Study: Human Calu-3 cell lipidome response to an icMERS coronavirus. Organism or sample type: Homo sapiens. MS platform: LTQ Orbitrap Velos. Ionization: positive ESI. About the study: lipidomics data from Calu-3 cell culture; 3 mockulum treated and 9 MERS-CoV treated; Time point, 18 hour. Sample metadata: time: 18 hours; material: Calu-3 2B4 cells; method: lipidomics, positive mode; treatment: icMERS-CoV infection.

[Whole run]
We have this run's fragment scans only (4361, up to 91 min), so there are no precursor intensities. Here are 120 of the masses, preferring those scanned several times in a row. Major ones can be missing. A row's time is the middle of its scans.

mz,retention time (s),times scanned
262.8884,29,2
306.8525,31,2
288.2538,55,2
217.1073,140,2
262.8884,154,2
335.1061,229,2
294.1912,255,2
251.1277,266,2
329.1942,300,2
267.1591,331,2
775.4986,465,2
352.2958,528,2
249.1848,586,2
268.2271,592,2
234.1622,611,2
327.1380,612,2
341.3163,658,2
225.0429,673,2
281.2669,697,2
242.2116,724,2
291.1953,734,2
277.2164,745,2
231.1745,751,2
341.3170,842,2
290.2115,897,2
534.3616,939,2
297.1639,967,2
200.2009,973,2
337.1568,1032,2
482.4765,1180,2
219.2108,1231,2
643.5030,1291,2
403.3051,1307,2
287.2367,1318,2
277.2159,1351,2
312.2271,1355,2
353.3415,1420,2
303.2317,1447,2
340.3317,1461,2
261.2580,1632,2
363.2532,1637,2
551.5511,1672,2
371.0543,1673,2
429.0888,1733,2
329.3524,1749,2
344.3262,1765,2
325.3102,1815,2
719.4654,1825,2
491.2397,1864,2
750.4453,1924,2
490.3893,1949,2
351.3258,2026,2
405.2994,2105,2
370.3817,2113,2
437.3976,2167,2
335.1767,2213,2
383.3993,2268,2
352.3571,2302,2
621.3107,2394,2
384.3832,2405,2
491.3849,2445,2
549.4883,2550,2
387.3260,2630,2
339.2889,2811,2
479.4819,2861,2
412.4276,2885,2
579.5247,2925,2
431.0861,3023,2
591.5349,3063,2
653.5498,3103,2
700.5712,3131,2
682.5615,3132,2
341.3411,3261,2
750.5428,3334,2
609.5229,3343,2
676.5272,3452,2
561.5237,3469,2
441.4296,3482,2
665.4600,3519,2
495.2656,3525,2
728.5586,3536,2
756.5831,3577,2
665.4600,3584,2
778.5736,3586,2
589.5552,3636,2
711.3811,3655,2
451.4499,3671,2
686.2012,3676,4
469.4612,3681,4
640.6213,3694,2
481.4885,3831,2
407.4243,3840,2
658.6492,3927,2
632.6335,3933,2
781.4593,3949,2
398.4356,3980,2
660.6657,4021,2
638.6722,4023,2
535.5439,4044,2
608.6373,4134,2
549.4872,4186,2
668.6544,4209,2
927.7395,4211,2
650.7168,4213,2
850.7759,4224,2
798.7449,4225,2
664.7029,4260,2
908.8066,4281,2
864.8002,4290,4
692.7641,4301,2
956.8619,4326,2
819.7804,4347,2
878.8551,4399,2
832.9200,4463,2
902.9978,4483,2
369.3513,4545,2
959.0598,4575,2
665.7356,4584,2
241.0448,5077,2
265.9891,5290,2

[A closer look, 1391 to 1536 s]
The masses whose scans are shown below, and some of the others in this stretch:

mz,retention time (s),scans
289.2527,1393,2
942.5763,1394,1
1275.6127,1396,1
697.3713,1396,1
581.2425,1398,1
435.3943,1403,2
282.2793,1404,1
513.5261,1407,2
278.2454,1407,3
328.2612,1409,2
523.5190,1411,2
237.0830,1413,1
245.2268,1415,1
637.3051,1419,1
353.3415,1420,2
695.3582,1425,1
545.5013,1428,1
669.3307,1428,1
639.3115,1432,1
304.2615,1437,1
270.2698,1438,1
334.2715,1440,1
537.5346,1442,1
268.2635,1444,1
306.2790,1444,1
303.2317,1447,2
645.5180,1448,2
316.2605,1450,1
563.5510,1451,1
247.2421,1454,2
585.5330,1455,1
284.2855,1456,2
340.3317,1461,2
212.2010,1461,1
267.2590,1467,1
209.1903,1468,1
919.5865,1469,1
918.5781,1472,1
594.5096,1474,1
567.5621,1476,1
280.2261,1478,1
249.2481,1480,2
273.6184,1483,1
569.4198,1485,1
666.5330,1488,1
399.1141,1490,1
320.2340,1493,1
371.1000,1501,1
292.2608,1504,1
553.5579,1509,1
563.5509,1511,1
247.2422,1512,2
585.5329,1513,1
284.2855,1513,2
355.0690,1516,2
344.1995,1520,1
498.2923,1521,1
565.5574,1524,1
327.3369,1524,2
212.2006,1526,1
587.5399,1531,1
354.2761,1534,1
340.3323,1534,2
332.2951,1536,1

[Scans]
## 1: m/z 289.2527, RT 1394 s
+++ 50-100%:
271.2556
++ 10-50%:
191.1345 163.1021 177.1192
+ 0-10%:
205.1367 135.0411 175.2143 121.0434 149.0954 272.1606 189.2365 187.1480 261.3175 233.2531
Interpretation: Composition C20H33O+; not identified further. A better scan would help confirm this. Much of the strong signal is not assigned to this ion.

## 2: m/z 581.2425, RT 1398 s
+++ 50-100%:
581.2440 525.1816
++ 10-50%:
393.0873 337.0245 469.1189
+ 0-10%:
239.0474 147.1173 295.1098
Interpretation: Losses from the precursor: C4H8 to 525.1816. Small ions: 147.1173 C11H15+. Candidate ion formulas, none certain: C29H43O8P2+ 0.19.

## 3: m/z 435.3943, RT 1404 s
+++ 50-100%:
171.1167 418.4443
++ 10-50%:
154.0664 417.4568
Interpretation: Composition C27H51N2O2+; not identified further. A better scan would help confirm this.

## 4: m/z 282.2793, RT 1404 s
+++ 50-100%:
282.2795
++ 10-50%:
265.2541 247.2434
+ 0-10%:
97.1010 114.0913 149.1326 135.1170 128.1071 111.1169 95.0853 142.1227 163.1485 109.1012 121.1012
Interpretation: Composition C18H36NO+; not identified further. Estimated probability 1.00.
Peaks: 282.2795 = precursor | 149.1326 = C11H17+ | 142.1227 = C8H16NO+ loss of C10H20 | 135.1170 = C10H15+ | 128.1071 = C7H14NO+ loss of C11H22 | 121.1012 = C9H13+ | 114.0913 = C6H12NO+ loss of C12H24 | 111.1169 = C8H15+ loss of C10H21NO | 109.1012 = C8H13+ loss of C10H23NO | 97.1010 = C7H13+ loss of C11H23NO | 95.0853 = C7H11+ loss of C11H25NO

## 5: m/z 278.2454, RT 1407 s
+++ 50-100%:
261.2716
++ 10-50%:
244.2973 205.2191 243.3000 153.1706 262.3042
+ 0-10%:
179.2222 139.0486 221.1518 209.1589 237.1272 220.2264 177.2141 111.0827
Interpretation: Tentative composition C16H33NNaO+. Another ion of the same compound would help confirm this.

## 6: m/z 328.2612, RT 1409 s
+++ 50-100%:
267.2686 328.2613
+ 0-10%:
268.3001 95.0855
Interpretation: Tentatively the lipid FA 20:3 amide (C20H35NO, [M+Na]+). Another ion of the same compound would help confirm this. Estimated probability 0.75.

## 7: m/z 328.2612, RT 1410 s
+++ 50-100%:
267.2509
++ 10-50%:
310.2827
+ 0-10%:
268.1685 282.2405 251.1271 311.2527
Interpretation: Composition C20H35NNaO+; not identified further. Another ion of the same compound would help confirm this.

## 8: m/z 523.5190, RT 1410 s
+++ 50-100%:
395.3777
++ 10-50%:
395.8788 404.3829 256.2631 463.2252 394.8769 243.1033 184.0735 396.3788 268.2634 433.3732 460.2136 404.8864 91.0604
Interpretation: Tentative composition C33H67N2O2+. A better scan would help confirm this.

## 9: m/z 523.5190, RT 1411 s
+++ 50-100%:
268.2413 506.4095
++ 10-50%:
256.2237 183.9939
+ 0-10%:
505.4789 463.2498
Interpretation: Tentative composition C33H67N2O2+. A better scan would help confirm this. Much of the strong signal is not assigned to this ion.

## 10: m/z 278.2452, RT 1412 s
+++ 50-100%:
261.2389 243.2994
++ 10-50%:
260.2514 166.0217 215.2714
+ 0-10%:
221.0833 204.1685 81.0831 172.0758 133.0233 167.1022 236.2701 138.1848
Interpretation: Tentative composition C16H33NNaO+. Another ion of the same compound would help confirm this. Much of the strong signal is not assigned to this ion.

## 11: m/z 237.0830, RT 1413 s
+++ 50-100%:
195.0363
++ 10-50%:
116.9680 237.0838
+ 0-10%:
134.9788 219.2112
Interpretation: Reads as inorganic or metal-containing ion. Estimated probability 0.93.

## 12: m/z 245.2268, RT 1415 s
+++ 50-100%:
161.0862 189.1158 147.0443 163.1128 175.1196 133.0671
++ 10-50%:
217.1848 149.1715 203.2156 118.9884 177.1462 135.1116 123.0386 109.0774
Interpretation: Composition C18H29+; not identified further. A better scan would help confirm this. Much of the strong signal is not assigned to this ion.

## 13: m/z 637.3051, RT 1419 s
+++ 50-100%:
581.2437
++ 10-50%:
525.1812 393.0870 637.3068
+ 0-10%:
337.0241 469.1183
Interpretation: Losses from the precursor: C4H8 to 581.2437. Candidate ion formulas, none certain: C29H49O15+ 0.52; C33H51O8P2+ 0.31. The first would be C29H48O15 as [M+H]+. Assuming C29H49O15+: fragments: 581.2437 C25H41O15+, 525.1812 C21H33O15+, 469.1183 C17H25O15+, 393.0870 C11H21O15+.

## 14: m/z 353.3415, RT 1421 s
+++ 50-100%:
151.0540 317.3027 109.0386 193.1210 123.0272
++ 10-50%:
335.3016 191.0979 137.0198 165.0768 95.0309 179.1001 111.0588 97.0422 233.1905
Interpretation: Composition C23H45O2+; not identified further. A better scan would help confirm this. Much of the strong signal is not assigned to this ion.

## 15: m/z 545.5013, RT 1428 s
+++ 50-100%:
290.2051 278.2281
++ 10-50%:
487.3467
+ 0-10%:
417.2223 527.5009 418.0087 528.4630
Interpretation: Tentative composition C33H66N2NaO2+. Another ion of the same compound would help confirm this.

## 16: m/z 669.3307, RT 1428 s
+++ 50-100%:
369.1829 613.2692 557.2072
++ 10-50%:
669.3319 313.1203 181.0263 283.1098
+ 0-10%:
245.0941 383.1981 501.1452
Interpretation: Losses from the precursor: C4H8 to 613.2692. Candidate ion formulas, none certain: C34H55O9P2+ 0.21.

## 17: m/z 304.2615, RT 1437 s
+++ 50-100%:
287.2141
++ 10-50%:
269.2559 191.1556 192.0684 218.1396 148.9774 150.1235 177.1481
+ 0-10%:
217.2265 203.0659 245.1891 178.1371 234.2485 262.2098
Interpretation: Composition C18H35NNaO+; not identified further. Another ion of the same compound would help confirm this. Much of the strong signal is not assigned to this ion.

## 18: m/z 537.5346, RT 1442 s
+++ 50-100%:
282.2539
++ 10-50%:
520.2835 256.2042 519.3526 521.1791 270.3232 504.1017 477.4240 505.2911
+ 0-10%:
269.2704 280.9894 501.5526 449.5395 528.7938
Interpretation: Tentative composition C34H69N2O2+. A better scan would help confirm this.

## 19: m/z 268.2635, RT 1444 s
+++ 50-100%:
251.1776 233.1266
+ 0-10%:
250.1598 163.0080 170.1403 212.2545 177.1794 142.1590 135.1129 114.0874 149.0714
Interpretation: Tentative composition C17H34NO+. Much of the strong signal is not assigned to this ion.

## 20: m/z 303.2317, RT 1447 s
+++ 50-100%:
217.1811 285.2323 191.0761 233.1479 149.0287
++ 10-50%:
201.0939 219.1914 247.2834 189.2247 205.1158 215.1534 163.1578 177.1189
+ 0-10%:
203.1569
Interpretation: Tentative composition C20H31O2+. Much of the strong signal is not assigned to this ion.

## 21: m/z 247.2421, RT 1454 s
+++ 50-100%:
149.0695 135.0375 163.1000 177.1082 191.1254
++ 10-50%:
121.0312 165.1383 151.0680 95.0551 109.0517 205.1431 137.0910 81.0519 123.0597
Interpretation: Composition C18H31+; not identified further. A better scan would help confirm this. Much of the strong signal is not assigned to this ion.

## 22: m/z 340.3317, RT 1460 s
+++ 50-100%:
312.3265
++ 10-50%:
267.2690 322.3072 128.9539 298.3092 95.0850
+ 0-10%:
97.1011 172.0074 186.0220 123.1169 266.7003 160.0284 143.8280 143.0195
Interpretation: Candidate ion formulas, none certain: C20H42N3O+ 0.62. The first would be C20H41N3O as [M+H]+. Assuming C20H42N3O+: assigned product ions: 267.2690 C18H35O+, 123.1169 C9H15+, 97.1011 C7H13+, 95.0850 C7H11+.

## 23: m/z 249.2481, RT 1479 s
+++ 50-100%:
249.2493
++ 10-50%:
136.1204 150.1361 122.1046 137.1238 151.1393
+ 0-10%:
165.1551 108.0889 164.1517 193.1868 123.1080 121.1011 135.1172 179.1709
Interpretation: Losses from the precursor: C4H8 to 193.1868.

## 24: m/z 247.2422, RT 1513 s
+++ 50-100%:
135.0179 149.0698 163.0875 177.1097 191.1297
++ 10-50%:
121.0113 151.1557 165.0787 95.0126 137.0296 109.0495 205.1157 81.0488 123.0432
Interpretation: Composition C18H31+; not identified further. A better scan would help confirm this. Much of the strong signal is not assigned to this ion.

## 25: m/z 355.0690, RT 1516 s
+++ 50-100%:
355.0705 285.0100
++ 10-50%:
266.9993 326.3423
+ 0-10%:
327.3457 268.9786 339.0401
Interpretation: Reads as siloxane background ion. Estimated probability 0.95.

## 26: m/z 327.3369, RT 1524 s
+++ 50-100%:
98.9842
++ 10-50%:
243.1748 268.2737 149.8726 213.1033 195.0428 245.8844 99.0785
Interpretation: Composition C20H43N2O+; not identified further. A better scan would help confirm this.

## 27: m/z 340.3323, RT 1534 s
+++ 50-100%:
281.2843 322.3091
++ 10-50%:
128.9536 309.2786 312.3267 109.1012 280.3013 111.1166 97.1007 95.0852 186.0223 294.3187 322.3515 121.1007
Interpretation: Small ions: 121.1007 C9H13+, 111.1166 C8H15+, 109.1012 C8H13+, 97.1007 C7H13+, 95.0852 C7H11+.

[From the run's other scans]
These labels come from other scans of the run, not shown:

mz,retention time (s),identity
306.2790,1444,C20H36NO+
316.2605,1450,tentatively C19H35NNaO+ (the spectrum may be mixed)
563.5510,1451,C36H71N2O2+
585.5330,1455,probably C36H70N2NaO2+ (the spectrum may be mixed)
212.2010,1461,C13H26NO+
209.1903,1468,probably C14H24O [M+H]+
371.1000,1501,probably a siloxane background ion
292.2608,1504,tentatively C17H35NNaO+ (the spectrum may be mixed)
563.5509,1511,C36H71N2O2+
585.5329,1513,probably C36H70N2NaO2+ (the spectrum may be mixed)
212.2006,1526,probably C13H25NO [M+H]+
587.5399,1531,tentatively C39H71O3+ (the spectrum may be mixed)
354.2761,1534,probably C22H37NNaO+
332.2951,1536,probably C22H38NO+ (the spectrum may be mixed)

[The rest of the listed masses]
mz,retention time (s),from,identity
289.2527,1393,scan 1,probably C20H33O+ (the spectrum may be mixed)
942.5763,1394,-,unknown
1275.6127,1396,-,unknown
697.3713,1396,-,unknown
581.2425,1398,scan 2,unknown
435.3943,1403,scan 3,probably C27H51N2O2+
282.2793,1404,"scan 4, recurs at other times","C18H36NO+ (perhaps background, or a peak's tail)"
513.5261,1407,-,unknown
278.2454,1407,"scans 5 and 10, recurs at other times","tentatively C16H33NNaO+ (perhaps background, or a peak's tail)"
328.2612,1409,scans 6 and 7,"tentatively FA 20:3 amide, C20H35NO [M+Na]+"
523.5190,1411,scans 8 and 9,tentatively C33H67N2O2+
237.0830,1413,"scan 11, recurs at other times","probably an inorganic or metal-containing ion (perhaps background, or a peak's tail)"
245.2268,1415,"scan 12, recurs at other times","probably C18H29+ (the spectrum may be mixed) (perhaps background, or a peak's tail)"
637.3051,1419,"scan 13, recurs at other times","unknown (perhaps background, or a peak's tail)"
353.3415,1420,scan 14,probably C23H45O2+ (the spectrum may be mixed)
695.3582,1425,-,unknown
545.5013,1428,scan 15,tentatively C33H66N2NaO2+
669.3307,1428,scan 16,unknown
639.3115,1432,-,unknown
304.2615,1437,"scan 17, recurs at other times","probably C18H35NNaO+ (the spectrum may be mixed) (perhaps background, or a peak's tail)"
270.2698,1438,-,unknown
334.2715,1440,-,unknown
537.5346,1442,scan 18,tentatively C34H69N2O2+
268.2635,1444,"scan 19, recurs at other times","tentatively C17H34NO+ (the spectrum may be mixed) (perhaps background, or a peak's tail)"
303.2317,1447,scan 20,tentatively C20H31O2+ (the spectrum may be mixed)
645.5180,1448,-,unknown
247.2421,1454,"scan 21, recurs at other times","probably C18H31+ (the spectrum may be mixed) (perhaps background, or a peak's tail)"
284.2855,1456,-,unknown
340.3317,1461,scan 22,unknown
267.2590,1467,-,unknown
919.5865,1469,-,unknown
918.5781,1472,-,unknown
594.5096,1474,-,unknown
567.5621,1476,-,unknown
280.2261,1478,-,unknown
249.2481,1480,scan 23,unknown
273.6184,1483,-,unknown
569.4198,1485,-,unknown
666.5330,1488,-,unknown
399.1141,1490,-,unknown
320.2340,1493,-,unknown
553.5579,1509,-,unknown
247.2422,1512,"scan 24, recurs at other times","probably C18H31+ (the spectrum may be mixed) (perhaps background, or a peak's tail)"
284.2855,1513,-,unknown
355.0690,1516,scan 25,probably a siloxane background ion
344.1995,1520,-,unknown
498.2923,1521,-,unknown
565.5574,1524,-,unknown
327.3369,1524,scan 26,probably C20H43N2O+
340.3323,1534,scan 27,unknown